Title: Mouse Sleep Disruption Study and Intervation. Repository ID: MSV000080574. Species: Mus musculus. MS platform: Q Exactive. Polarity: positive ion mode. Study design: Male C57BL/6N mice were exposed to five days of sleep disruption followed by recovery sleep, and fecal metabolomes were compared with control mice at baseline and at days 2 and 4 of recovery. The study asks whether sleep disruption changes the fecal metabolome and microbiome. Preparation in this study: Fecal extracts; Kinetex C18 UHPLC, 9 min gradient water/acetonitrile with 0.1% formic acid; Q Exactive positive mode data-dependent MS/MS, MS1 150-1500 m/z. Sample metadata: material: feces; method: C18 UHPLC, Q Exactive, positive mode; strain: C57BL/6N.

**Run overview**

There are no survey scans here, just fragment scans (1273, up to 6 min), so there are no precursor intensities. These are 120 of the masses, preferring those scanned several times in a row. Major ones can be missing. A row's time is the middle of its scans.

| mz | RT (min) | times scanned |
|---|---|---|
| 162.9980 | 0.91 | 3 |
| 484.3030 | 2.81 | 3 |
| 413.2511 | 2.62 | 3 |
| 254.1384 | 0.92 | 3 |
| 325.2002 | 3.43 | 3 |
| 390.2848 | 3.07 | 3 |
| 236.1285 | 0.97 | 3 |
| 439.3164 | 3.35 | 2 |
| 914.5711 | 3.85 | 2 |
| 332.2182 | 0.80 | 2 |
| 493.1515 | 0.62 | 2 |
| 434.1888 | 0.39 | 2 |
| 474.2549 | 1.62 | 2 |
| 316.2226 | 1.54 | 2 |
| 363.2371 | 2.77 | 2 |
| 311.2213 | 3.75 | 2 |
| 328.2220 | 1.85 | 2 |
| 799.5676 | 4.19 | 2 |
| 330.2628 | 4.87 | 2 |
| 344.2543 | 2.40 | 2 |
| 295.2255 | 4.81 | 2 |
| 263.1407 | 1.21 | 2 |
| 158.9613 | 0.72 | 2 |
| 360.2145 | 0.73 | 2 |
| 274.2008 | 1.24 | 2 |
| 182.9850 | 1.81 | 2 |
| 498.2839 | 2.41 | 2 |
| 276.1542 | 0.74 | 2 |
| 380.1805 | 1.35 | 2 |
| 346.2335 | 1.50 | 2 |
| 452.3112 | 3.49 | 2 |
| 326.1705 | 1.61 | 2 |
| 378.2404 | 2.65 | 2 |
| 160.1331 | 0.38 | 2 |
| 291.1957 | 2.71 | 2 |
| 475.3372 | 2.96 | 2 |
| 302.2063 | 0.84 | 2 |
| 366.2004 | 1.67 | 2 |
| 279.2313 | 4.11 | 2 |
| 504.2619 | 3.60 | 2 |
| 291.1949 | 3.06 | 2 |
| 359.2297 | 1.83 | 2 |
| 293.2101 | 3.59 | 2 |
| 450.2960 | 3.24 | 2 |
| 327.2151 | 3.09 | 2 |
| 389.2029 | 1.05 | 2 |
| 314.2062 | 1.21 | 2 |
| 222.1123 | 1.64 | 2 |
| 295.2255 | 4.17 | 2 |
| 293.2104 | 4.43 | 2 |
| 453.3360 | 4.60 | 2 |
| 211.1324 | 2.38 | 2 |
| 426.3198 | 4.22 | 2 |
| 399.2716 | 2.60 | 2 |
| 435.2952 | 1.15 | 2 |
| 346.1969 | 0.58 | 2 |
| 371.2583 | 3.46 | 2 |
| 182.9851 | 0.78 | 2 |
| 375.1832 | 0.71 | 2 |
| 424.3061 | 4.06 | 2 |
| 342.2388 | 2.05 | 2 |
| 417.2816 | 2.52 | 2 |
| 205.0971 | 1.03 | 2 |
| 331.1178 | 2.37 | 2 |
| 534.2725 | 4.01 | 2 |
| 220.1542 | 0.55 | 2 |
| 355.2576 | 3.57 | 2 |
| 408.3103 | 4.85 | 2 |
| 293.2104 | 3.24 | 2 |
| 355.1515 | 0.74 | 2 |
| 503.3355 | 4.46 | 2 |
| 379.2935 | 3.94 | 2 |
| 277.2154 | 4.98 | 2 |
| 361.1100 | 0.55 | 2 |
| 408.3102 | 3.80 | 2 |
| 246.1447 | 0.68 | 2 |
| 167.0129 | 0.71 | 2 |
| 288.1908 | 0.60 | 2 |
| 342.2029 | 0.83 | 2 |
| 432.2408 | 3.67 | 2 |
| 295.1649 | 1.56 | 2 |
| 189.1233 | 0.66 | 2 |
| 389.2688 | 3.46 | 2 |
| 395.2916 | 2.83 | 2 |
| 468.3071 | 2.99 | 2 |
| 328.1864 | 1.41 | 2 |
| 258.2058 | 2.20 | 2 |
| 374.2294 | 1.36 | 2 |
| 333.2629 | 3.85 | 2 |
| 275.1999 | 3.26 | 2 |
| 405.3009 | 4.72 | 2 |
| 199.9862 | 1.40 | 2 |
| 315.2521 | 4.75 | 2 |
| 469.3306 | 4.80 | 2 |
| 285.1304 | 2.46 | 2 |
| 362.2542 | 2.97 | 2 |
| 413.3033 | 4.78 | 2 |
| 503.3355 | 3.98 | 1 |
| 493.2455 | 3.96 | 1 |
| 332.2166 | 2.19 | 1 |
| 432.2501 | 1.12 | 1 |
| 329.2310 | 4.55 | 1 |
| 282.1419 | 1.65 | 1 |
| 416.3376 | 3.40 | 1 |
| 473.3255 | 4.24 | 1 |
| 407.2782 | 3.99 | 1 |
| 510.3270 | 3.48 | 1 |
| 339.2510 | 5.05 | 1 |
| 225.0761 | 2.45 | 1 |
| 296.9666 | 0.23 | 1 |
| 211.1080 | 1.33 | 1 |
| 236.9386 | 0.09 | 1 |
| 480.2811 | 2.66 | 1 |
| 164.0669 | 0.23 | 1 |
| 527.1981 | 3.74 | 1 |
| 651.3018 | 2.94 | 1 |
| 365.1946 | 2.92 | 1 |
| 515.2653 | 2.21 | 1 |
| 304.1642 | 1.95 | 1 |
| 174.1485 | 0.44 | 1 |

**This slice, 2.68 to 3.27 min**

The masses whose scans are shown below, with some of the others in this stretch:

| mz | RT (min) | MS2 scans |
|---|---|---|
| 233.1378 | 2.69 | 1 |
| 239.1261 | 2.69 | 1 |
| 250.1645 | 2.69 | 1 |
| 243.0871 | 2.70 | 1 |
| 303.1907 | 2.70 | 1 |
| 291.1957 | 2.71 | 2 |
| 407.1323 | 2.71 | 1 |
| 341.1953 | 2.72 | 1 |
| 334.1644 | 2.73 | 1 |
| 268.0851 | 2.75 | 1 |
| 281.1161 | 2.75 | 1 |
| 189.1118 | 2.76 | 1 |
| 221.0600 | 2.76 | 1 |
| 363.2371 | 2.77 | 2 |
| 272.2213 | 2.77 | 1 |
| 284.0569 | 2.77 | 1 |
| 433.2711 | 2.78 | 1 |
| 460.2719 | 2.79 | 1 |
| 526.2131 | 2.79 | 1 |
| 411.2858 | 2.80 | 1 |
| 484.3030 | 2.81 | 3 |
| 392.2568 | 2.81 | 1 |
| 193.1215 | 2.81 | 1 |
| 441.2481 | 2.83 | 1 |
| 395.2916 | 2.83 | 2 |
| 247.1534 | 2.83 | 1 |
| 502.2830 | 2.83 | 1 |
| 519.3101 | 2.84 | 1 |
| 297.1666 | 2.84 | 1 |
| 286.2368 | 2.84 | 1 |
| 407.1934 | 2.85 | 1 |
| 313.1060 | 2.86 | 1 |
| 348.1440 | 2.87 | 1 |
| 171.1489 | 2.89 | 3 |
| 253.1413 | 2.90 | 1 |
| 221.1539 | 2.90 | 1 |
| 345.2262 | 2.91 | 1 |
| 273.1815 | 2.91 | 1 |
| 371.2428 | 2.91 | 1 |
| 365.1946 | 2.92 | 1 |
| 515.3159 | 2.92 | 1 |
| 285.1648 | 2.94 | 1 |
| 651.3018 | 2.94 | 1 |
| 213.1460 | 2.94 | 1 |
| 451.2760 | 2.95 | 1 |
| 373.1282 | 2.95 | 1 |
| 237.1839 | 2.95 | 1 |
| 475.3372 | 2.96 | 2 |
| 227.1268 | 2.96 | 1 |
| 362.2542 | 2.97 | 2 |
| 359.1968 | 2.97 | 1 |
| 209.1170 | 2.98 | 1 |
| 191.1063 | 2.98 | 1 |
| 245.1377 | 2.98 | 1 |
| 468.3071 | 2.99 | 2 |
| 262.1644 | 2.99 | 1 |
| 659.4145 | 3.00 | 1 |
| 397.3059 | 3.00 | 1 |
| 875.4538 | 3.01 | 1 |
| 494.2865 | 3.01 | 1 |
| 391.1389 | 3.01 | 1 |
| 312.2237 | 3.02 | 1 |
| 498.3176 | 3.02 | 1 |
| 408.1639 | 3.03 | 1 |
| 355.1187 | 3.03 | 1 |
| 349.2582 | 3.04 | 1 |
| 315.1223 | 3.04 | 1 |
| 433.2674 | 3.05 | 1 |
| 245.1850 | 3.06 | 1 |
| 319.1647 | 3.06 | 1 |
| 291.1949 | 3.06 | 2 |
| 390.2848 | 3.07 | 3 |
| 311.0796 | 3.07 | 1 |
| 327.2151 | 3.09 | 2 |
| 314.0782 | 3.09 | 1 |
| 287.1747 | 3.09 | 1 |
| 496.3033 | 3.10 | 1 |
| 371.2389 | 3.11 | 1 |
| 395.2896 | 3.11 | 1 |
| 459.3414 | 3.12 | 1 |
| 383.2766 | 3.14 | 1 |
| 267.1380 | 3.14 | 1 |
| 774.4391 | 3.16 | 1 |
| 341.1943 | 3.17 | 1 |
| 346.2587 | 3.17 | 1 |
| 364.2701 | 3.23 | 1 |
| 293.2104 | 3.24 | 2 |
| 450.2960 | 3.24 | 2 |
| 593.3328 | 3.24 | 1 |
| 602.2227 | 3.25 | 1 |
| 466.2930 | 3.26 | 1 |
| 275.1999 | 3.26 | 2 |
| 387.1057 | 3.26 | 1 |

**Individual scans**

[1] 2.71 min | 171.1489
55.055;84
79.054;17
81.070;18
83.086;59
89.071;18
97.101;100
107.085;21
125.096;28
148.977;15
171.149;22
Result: Ion formula C9H19N2O+; adduct and structure open.
Peak formulas, by exact mass: m/z 171.149 C9H19N2O+ precursor; m/z 125.096 C8H13O+; m/z 107.085 C8H11+; m/z 97.101 C7H13+; m/z 89.071 C3H9N2O+; m/z 83.086 C6H11+; m/z 81.070 C6H9+; m/z 79.054 C6H7+; m/z 55.055 C4H7+

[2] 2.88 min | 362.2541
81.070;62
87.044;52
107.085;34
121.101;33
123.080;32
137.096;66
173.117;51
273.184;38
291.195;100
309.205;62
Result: Ion formula C18H36NO6+; adduct and structure open.
Peak formulas, by exact mass: m/z 309.205 C18H29O4+; m/z 291.195 C18H27O3+; m/z 273.184 C18H25O2+; m/z 173.117 C9H17O3+; m/z 137.096 C9H13O+; m/z 123.080 C8H11O+; m/z 107.085 C8H11+; m/z 87.044 C4H7O2+; m/z 81.070 C6H9+

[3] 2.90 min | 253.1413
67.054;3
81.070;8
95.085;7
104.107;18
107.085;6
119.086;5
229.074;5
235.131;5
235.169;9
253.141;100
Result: Losses from the precursor: H2O to 235.131. Small ions: 107.085 C8H11+, 104.107 C5H14NO+, 95.085 C7H11+, 81.070 C6H9+, 67.054 C5H7+. Often a marker: 104.107 (choline); isomers are possible.

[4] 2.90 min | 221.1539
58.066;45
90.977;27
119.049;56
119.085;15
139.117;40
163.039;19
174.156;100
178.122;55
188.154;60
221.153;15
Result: Small ions: 119.085 C9H11+, 58.066 C3H8N+.

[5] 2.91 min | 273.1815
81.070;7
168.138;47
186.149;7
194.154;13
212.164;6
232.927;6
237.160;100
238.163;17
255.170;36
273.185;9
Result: Ion C13H25N2O4+, likely [M+H]+ of C13H24N2O4; structure open. This scan alone may not settle the call.
Peak formulas, by exact mass: m/z 255.170 C13H23N2O3+; m/z 237.160 C13H21N2O2+; m/z 212.164 C12H22NO2+; m/z 194.154 C12H20NO+; m/z 186.149 C10H20NO2+; m/z 168.138 C10H18NO+; m/z 81.070 C6H9+

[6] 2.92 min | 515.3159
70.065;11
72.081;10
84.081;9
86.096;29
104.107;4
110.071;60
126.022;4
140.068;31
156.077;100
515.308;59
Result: Small ions: 86.096 C5H12N+, 84.081 C5H10N+, 72.081 C4H10N+, 70.065 C4H8N+.

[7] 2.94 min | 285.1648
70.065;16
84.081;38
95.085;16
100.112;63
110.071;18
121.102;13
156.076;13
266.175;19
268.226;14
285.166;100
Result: Small ions: 156.076 C6H10N3O2+, 100.112 C6H14N+, 95.085 C7H11+, 84.081 C5H10N+, 70.065 C4H8N+. Often a marker: 84.081 (lysine or pipecolate immonium), 70.065 (proline immonium); isomers are possible.

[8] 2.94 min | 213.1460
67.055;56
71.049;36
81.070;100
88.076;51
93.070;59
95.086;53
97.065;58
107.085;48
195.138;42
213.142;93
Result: Unknown.

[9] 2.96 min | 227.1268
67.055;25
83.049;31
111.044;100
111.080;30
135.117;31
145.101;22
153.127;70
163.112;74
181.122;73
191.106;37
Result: Ion formula C12H19O4+; adduct and structure open. Possibly formed in the source.
Peak formulas, by exact mass: m/z 191.106 C12H15O2+; m/z 181.122 C11H17O2+; m/z 163.112 C11H15O+; m/z 153.127 C10H17O+; m/z 145.101 C11H13+; m/z 135.117 C10H15+; m/z 111.080 C7H11O+; m/z 111.044 C6H7O2+; m/z 83.049 C5H7O+; m/z 67.055 C5H7+

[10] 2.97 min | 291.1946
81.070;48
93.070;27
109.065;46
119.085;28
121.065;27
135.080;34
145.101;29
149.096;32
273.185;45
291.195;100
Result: Ion formula C18H27O3+; adduct and structure open.
Peak formulas, by exact mass: m/z 291.195 C18H27O3+ precursor; m/z 273.185 C18H25O2+; m/z 149.096 C10H13O+; m/z 145.101 C11H13+; m/z 135.080 C9H11O+; m/z 121.065 C8H9O+; m/z 119.085 C9H11+; m/z 109.065 C7H9O+; m/z 93.070 C7H9+; m/z 81.070 C6H9+

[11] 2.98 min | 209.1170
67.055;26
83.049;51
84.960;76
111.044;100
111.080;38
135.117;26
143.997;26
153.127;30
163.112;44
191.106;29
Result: Ion formula C12H17O3+; adduct and structure open. Possibly formed in the source.
Peak formulas, by exact mass: m/z 191.106 C12H15O2+; m/z 163.112 C11H15O+; m/z 153.127 C10H17O+; m/z 135.117 C10H15+; m/z 111.080 C7H11O+; m/z 111.044 C6H7O2+; m/z 83.049 C5H7O+; m/z 67.055 C5H7+

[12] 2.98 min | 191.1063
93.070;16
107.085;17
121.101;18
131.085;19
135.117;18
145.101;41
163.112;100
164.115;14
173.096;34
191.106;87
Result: Ion formula C12H15O2+; adduct and structure open.
Peak formulas, by exact mass: m/z 191.106 C12H15O2+ precursor; m/z 173.096 C12H13O+; m/z 163.112 C11H15O+; m/z 145.101 C11H13+; m/z 135.117 C10H15+; m/z 131.085 C10H11+; m/z 107.085 C8H11+; m/z 93.070 C7H9+

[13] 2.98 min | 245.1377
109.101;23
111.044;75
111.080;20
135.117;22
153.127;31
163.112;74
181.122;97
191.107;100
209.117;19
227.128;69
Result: Ion C12H21O5+, likely [M+H]+ of C12H20O5; structure open.
Peak formulas, by exact mass: m/z 227.128 C12H19O4+; m/z 209.117 C12H17O3+; m/z 191.107 C12H15O2+; m/z 181.122 C11H17O2+; m/z 163.112 C11H15O+; m/z 153.127 C10H17O+; m/z 135.117 C10H15+; m/z 111.080 C7H11O+; m/z 111.044 C6H7O2+; m/z 109.101 C8H13+
Possible structures for C12H20O5 [M+H]+ (probability): 4-Oxododecanedioic acid, O=C(O)CCCCCCCC(=O)CCC(=O)O: 0.18; not listed: 0.82

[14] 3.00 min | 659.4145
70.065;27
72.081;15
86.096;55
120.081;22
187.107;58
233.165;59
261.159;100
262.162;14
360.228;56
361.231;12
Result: Ion C34H55N6O7+, likely [M+H]+ of C34H54N6O7; structure open. Likely class: Polypeptides.
Peak formulas, by exact mass: m/z 360.228 C20H30N3O3+; m/z 261.159 C15H21N2O2+; m/z 233.165 C14H21N2O+; m/z 187.107 C8H15N2O3+; m/z 120.081 C8H10N+; m/z 86.096 C5H12N+; m/z 72.081 C4H10N+; m/z 70.065 C4H8N+

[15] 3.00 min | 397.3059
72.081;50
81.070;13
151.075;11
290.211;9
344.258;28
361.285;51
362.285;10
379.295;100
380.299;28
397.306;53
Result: Ion C22H41N2O4+, likely [M+H]+ of C22H40N2O4; structure open.
Peak formulas, by exact mass: m/z 397.306 C22H41N2O4+ precursor; m/z 379.295 C22H39N2O3+; m/z 361.285 C22H37N2O2+; m/z 344.258 C22H34NO2+; m/z 151.075 C9H11O2+; m/z 81.070 C6H9+; m/z 72.081 C4H10N+

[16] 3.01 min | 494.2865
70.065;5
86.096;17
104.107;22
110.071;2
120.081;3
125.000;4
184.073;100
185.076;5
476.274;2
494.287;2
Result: Ion formula C23H45NO8P+; adduct and structure open. Likely class: Glycerophospholipids.
Peak formulas, by exact mass: m/z 494.287 C23H45NO8P+ precursor; m/z 184.073 C5H15NO4P+; m/z 125.000 C2H6O4P+; m/z 104.107 C5H14NO+; m/z 86.096 C5H12N+; m/z 70.065 C4H8N+

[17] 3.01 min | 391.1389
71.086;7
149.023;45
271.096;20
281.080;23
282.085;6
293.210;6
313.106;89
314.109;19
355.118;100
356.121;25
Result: Ion C20H23O8+, likely [M+H]+ of C20H22O8; structure open.
Peak formulas, by exact mass: m/z 355.118 C20H19O6+; m/z 313.106 C18H17O5+; m/z 281.080 C17H13O4+; m/z 271.096 C16H15O4+; m/z 149.023 C8H5O3+; m/z 71.086 C5H11+

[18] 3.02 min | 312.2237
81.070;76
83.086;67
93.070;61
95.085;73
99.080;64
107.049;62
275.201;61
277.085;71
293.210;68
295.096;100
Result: Small ions: 95.085 C7H11+, 93.070 C7H9+, 83.086 C6H11+, 81.070 C6H9+.

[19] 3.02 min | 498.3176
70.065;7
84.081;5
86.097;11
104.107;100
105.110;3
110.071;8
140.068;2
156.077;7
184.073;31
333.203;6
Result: Tentatively the lipid LPC 15:0;O (C23H48NO8P, [M+H]+). This scan alone may not settle the call.
Peak formulas, by exact mass: m/z 184.073 C5H15NO4P+; m/z 156.077 C4H15NO3P+; m/z 104.107 C5H14NO+; m/z 86.097 C5H12N+; m/z 84.081 C5H10N+; m/z 70.065 C4H8N+

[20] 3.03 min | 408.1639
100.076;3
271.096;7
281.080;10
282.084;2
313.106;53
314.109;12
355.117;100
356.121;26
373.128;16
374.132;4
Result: Comes out with scan 17, and together they fit one molecule, C20H22O8, as [M+H]+ there and [M+NH4]+ here. [M+NH4]+ of C20H22O8; best candidate, uncertain: COc1cc(CCC(=O)O)cc(-c2cc(CCC(=O)O)cc(OC)c2O)c1O. Likely class: Phenylpropanoic acids.
Peak formulas, by exact mass: m/z 373.128 C20H21O7+; m/z 355.117 C20H19O6+; m/z 313.106 C18H17O5+; m/z 281.080 C17H13O4+; m/z 271.096 C16H15O4+
Possible structures for C20H22O8 [M+NH4]+ (probability): COc1cc(CCC(=O)O)cc(-c2cc(CCC(=O)O)cc(OC)c2O)c1O: 0.64; not listed: 0.36

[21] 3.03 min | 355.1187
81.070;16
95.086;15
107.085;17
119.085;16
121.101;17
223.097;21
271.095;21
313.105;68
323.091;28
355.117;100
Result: Appears at about the same time as scan 17, and the two masses fit one molecule, C20H22O8, as [M+H]+ there and [M+H-2H2O]+ here. From this scan alone: Losses from the precursor: CH4O to 323.091. Small ions: 119.085 C9H11+, 107.085 C8H11+, 95.086 C7H11+, 81.070 C6H9+.

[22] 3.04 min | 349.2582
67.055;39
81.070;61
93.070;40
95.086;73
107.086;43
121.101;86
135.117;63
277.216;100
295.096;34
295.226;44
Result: Ion C18H37O6+, likely [M+H]+ of C18H36O6; structure open. Likely class: Fatty Acyls.
Peak formulas, by exact mass: m/z 295.226 C18H31O3+; m/z 277.216 C18H29O2+; m/z 135.117 C10H15+; m/z 107.086 C8H11+; m/z 95.086 C7H11+; m/z 93.070 C7H9+; m/z 81.070 C6H9+; m/z 67.055 C5H7+
Possible structures for C18H36O6 [M+H]+ (probability): 9,10,12,13-Tetrahydroxyoctadecanoic acid, CCCCCC(O)C(O)CC(O)C(O)CCCCCCCC(=O)O: 0.19; O=C(O)CCCCCCCC(O)CCC(O)C(O)CCCCCO (in silico): 0.05; not listed: 0.76

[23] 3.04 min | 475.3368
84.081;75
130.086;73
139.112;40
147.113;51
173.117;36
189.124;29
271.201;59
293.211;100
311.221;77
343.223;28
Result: Best ion formula, uncertain: C24H47N2O7+.
Peak formulas, by exact mass: m/z 343.223 C17H31N2O5+; m/z 311.221 C18H31O4+; m/z 271.201 C14H27N2O3+; m/z 189.124 C8H17N2O3+; m/z 173.117 C9H17O3+; m/z 147.113 C6H15N2O2+; m/z 139.112 C9H15O+; m/z 130.086 C6H12NO2+; m/z 84.081 C5H10N+

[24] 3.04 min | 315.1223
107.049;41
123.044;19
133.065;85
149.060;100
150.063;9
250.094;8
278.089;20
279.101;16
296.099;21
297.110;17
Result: Ion C18H19O5+, likely [M+H]+ of C18H18O5; structure open. Likely class: Furanoid lignans.
Peak formulas, by exact mass: m/z 297.110 C18H17O4+; m/z 279.101 C18H15O3+; m/z 149.060 C9H9O2+; m/z 133.065 C9H9O+; m/z 123.044 C7H7O2+; m/z 107.049 C7H7O+
Possible structures for C18H18O5 [M+H]+ (probability): 4-Hydroxyenterolactone, O=C1OCC(Cc2cccc(O)c2)C1Cc1ccc(O)c(O)c1: 0.07; 4'-Hydroxyenterolactone, O=C1OCC(Cc2ccc(O)c(O)c2)C1Cc1cccc(O)c1: 0.05; 5-Hydroxyenterolactone, O=C1OCC(Cc2cccc(O)c2)C1Cc1cc(O)cc(O)c1: 0.04; 6'-Hydroxyenterolactone, O=C1OCC(Cc2cc(O)ccc2O)C1Cc1cccc(O)c1: 0.03; not listed: 0.81

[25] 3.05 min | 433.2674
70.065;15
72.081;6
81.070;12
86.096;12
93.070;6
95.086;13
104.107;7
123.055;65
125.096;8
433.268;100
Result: Small ions: 104.107 C5H14NO+, 95.086 C7H11+, 93.070 C7H9+, 86.096 C5H12N+, 81.070 C6H9+, 72.081 C4H10N+, 70.065 C4H8N+. Often a marker: 86.096 (leucine or isoleucine immonium), 70.065 (proline immonium); isomers are possible. Formula candidates: C24H37N2O5+, score 0.14.

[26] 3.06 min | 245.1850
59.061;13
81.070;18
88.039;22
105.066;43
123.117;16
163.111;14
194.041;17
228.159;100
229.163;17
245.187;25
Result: Ion C12H25N2O3+, likely [M+H]+ of C12H24N2O3; structure open. Likely class: Carboxylic acids and derivatives.
Peak formulas, by exact mass: m/z 245.187 C12H25N2O3+ precursor; m/z 228.159 C12H22NO3+; m/z 163.111 C11H15O+; m/z 123.117 C9H15+; m/z 105.066 C3H9N2O2+; m/z 88.039 C3H6NO2+; m/z 81.070 C6H9+; m/z 59.061 C2H7N2+

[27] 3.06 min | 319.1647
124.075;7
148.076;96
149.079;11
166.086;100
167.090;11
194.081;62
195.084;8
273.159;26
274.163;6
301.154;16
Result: Ion C17H23N2O4+, likely [M+H]+ of C17H22N2O4; structure open.
Peak formulas, by exact mass: m/z 301.154 C17H21N2O3+; m/z 273.159 C16H21N2O2+; m/z 194.081 C10H12NO3+; m/z 166.086 C9H12NO2+; m/z 148.076 C9H10NO+; m/z 124.075 C7H10NO+

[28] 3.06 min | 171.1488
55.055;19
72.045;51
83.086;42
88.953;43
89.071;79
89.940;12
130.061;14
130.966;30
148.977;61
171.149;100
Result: Ion formula C9H19N2O+; adduct and structure open.

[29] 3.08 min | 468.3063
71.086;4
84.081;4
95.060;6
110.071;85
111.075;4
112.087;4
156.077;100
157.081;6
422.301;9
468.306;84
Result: Ion C24H42N3O6+, likely [M+H]+ of C24H41N3O6; structure open. Likely class: Carboxylic acids and derivatives.
Peak formulas, by exact mass: m/z 468.306 C24H42N3O6+ precursor; m/z 422.301 C23H40N3O4+; m/z 156.077 C6H10N3O2+; m/z 110.071 C5H8N3+; m/z 95.060 C5H7N2+; m/z 84.081 C5H10N+

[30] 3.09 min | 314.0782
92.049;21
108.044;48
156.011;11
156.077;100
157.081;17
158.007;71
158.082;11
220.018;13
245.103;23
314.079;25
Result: Small ions: 158.082 C7H12NO3+, 92.049 C6H6N+.

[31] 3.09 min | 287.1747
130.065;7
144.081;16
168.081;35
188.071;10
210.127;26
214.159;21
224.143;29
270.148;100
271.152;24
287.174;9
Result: [M+H]+ of C17H22N2O2; best candidate, uncertain: CCCCCC1NC(C(=O)O)Cc2c1[nH]c1ccccc21.
Peak formulas, by exact mass: m/z 287.174 C17H23N2O2+ precursor; m/z 270.148 C17H20NO2+; m/z 224.143 C16H18N+; m/z 214.159 C15H20N+; m/z 210.127 C15H16N+; m/z 188.071 C11H10NO2+; m/z 168.081 C12H10N+; m/z 144.081 C10H10N+; m/z 130.065 C9H8N+
Possible structures for C17H22N2O2 [M+H]+ (probability): CCCCCC1NC(C(=O)O)Cc2c1[nH]c1ccccc21: 0.69; not listed: 0.31

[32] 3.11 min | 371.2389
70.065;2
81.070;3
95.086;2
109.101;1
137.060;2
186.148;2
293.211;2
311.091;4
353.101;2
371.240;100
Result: Comes out with scan 22, and together they fit one molecule, C18H36O6, as [M+H]+ there and [M+Na]+ here. From this scan alone: Small ions: 109.101 C8H13+, 95.086 C7H11+, 81.070 C6H9+, 70.065 C4H8N+. Often a marker: 70.065 (proline immonium); isomers are possible.

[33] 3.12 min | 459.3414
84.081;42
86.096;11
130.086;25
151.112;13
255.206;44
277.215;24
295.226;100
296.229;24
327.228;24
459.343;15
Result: Ion C24H47N2O6+, likely [M+H]+ of C24H46N2O6; structure open. Likely class: Carboxylic acids and derivatives.
Peak formulas, by exact mass: m/z 459.343 C24H47N2O6+ precursor; m/z 327.228 C17H31N2O4+; m/z 295.226 C18H31O3+; m/z 255.206 C14H27N2O2+; m/z 151.112 C10H15O+; m/z 130.086 C6H12NO2+; m/z 86.096 C5H12N+; m/z 84.081 C5H10N+

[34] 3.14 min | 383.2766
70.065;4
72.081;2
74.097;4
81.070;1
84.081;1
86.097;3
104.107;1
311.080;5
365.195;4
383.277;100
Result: Small ions: 104.107 C5H14NO+, 86.097 C5H12N+, 84.081 C5H10N+, 81.070 C6H9+, 74.097 C4H12N+, 72.081 C4H10N+, 70.065 C4H8N+. Often a marker: 104.107 (choline), 86.097 (leucine or isoleucine immonium), 84.081 (lysine or pipecolate immonium); isomers are possible.

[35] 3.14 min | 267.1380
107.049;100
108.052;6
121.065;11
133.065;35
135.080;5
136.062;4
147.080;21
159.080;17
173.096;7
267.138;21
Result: Ion C18H19O2+, likely [M+H]+ of C18H18O2; structure open.
Peak formulas, by exact mass: m/z 267.138 C18H19O2+ precursor; m/z 173.096 C12H13O+; m/z 159.080 C11H11O+; m/z 147.080 C10H11O+; m/z 135.080 C9H11O+; m/z 133.065 C9H9O+; m/z 121.065 C8H9O+; m/z 107.049 C7H7O+
Possible structures for C18H18O2 [M+H]+ (probability): 4b,5,6,10b,11,12-hexahydrochrysene-2,8-diol, Oc1ccc2c(c1)CCC1c3ccc(O)cc3CCC21: 0.08; Oc1ccc2c(c1)CCC1(C2)Cc2ccc(O)cc2C1: 0.05; Oc1ccc2c(c1)CC1(CC2)Cc2ccc(O)cc2C1: 0.04; not listed: 0.83

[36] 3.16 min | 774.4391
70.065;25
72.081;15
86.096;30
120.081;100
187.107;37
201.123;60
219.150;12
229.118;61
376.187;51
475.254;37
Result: Best ion formula, uncertain: C38H60N7O10+.
Peak formulas, by exact mass: m/z 219.150 C13H19N2O+; m/z 201.123 C9H17N2O3+; m/z 187.107 C8H15N2O3+; m/z 120.081 C8H10N+; m/z 86.096 C5H12N+; m/z 72.081 C4H10N+; m/z 70.065 C4H8N+

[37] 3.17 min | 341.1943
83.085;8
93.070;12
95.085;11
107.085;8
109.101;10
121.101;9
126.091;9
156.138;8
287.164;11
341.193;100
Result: Losses from the precursor: 3 H2O to 287.164. Small ions: 109.101 C8H13+, 107.085 C8H11+, 95.085 C7H11+, 93.070 C7H9+, 83.085 C6H11+.

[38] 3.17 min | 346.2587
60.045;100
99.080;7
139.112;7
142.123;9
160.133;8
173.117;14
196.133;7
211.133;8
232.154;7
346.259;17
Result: Best ion formula, uncertain: C18H36NO5+. This scan alone may not settle the call.
Peak formulas, by exact mass: m/z 346.259 C18H36NO5+ precursor; m/z 232.154 C11H22NO4+; m/z 173.117 C9H17O3+; m/z 160.133 C8H18NO2+; m/z 142.123 C8H16NO+; m/z 139.112 C9H15O+; m/z 99.080 C6H11O+; m/z 60.045 C2H6NO+

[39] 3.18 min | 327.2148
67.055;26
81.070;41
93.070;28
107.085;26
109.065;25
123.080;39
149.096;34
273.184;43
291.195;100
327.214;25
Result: Ion C18H31O5+, likely [M+H]+ of C18H30O5; structure open.
Peak formulas, by exact mass: m/z 327.214 C18H31O5+ precursor; m/z 291.195 C18H27O3+; m/z 273.184 C18H25O2+; m/z 149.096 C10H13O+; m/z 123.080 C8H11O+; m/z 109.065 C7H9O+; m/z 107.085 C8H11+; m/z 93.070 C7H9+; m/z 81.070 C6H9+; m/z 67.055 C5H7+

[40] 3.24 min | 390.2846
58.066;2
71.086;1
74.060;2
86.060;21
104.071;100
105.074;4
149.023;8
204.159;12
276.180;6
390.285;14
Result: Formula candidates: C20H40NO6+, score 0.83. If C20H40NO6+: assigned product ions: 276.180 C13H26NO5+, 204.159 C10H22NO3+, 149.023 C8H5O3+, 104.071 C4H10NO2+, 86.060 C4H8NO+.

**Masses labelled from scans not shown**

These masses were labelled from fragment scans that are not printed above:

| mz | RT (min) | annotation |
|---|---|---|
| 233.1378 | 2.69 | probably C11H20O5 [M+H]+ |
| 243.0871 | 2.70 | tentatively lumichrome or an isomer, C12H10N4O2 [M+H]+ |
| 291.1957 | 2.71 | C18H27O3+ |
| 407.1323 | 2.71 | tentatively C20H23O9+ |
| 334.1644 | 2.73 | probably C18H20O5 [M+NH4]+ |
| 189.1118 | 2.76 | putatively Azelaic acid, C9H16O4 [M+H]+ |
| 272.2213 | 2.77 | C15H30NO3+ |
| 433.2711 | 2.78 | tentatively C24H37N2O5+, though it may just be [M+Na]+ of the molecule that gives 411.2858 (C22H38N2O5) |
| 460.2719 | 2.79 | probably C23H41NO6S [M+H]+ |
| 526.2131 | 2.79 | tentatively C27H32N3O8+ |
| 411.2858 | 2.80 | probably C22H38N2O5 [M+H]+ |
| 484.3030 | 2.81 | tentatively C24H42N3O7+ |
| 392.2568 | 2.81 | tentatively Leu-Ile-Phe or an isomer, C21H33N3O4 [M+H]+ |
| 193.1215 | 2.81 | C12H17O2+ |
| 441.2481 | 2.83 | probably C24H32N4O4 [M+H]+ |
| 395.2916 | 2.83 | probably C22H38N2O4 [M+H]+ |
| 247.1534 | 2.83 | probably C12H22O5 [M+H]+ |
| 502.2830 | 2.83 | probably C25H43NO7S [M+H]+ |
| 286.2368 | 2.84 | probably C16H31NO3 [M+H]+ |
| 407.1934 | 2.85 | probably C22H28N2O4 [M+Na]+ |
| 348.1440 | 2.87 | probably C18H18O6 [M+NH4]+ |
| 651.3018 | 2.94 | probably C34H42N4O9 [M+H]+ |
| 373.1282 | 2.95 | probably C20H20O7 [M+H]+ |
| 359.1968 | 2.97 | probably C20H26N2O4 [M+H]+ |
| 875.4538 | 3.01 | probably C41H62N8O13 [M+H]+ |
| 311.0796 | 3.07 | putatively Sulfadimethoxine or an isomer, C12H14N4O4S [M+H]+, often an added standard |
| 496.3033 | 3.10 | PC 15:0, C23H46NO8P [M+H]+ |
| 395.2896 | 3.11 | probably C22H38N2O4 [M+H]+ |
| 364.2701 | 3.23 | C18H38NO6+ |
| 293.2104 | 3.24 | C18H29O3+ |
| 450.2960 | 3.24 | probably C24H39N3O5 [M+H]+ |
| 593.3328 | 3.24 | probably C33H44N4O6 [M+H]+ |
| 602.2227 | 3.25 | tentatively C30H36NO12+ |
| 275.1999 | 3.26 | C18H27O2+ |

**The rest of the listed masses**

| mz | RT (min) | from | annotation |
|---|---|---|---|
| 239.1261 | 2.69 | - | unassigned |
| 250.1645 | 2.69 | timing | probably [M+NH4]+ of the molecule that gives 233.1378 (C11H20O5) |
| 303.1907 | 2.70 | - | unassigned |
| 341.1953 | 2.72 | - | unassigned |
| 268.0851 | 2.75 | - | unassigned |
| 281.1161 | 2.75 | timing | probably [M+H-2H2O]+ of the molecule that gives 334.1644 (C18H20O5) |
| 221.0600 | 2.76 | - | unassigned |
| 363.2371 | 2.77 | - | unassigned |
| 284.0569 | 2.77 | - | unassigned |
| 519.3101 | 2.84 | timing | probably [M+NH4]+ of the molecule that gives 502.2830 (C25H43NO7S) |
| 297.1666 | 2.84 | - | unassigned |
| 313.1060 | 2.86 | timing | probably [M+H-H2O]+ of the molecule that gives 348.1440 (C18H18O6) |
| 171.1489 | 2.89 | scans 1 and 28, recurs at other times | C9H19N2O+ (perhaps background, or a peak's tail) |
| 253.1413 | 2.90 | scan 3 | unassigned |
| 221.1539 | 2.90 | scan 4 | unassigned |
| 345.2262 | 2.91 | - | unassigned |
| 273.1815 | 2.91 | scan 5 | probably C13H24N2O4 [M+H]+ |
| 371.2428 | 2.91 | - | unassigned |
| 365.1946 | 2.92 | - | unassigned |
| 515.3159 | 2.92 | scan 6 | unassigned |
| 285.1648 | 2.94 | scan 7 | unassigned |
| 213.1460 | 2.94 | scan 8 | unassigned |
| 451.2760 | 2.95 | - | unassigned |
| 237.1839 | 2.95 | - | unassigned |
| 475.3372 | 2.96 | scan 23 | tentatively C24H47N2O7+ |
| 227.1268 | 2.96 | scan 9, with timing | probably [M+H-H2O]+ of the molecule that gives 245.1377 (C12H20O5) |
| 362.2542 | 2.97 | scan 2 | C18H36NO6+ |
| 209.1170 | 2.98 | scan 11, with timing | probably [M+H-2H2O]+ of the molecule that gives 245.1377 (C12H20O5) |
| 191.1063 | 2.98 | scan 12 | C12H15O2+ |
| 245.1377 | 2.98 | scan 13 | probably C12H20O5 [M+H]+ |
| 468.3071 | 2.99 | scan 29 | probably C24H41N3O6 [M+H]+ |
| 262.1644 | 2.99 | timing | probably [M+NH4]+ of the molecule that gives 245.1377 (C12H20O5) |
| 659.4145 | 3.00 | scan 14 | probably C34H54N6O7 [M+H]+ |
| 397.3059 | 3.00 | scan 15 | probably C22H40N2O4 [M+H]+ |
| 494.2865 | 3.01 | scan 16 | C23H45NO8P+ |
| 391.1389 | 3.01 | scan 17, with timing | probably [M+H]+ of the molecule that gives 408.1639 (C20H22O8) |
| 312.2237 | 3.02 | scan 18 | unassigned |
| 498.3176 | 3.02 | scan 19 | tentatively LPC 15:0;O, C23H48NO8P [M+H]+ |
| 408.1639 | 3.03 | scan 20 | tentatively COc1cc(CCC(=O)O)cc(-c2cc(CCC(=O)O)cc(OC)c2O)c1O, C20H22O8 [M+NH4]+ |
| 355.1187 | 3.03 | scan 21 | unassigned |
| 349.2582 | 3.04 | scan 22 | probably C18H36O6 [M+H]+ |
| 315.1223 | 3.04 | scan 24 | probably C18H18O5 [M+H]+ |
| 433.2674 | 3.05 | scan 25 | unassigned |
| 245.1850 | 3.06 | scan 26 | probably C12H24N2O3 [M+H]+ |
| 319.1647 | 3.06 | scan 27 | probably C17H22N2O4 [M+H]+ |
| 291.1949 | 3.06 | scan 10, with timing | probably [M+H-2H2O]+ of the molecule that gives 327.2151 (C18H30O5) |
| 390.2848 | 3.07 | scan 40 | unassigned |
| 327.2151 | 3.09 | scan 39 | probably C18H30O5 [M+H]+ |
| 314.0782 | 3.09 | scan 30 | unassigned |
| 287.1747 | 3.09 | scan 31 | tentatively CCCCCC1NC(C(=O)O)Cc2c1[nH]c1ccccc21, C17H22N2O2 [M+H]+ |
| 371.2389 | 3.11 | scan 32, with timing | probably [M+Na]+ of the molecule that gives 349.2582 (C18H36O6) |
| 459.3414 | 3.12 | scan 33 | probably C24H46N2O6 [M+H]+ |
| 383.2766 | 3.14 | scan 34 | unassigned |
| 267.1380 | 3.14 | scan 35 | probably C18H18O2 [M+H]+ |
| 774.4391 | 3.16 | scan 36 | tentatively C38H60N7O10+ |
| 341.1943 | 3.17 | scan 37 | unassigned |
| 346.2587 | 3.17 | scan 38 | tentatively C18H36NO5+ |
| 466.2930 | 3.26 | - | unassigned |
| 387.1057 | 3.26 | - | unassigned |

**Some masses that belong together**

- At 2.69 min, 2 masses probably come from one molecule, C11H20O5: 233.1378 [M+H]+ and 250.1645 [M+NH4]+.
- At 2.73 min, 2 masses probably come from one molecule, C18H20O5: 334.1644 [M+NH4]+ and 281.1161 [M+H-2H2O]+.
- At 2.83 min, 2 masses probably come from one molecule, C25H43NO7S: 502.2830 [M+H]+ and 519.3101 [M+NH4]+.
- At 2.87 min, 2 masses probably come from one molecule, C18H18O6: 348.1440 [M+NH4]+ and 313.1060 [M+H-H2O]+.
- At 2.98 min, 4 masses probably come from one molecule, C12H20O5: 245.1377 [M+H]+, 262.1644 [M+NH4]+, 227.1268 [M+H-H2O]+ and 209.1170 [M+H-2H2O]+.
- At 3.03 min, 2 masses probably come from one molecule, tentatively COc1cc(CCC(=O)O)cc(-c2cc(CCC(=O)O)cc(OC)c2O)c1O (C20H22O8): 408.1639 [M+NH4]+ and 391.1389 [M+H]+.
- At 3.04 min, 2 masses probably come from one molecule, C18H36O6: 349.2582 [M+H]+ and 371.2389 [M+Na]+.
- At 3.09 min, 2 masses probably come from one molecule, C18H30O5: 327.2151 [M+H]+ and 291.1949 [M+H-2H2O]+.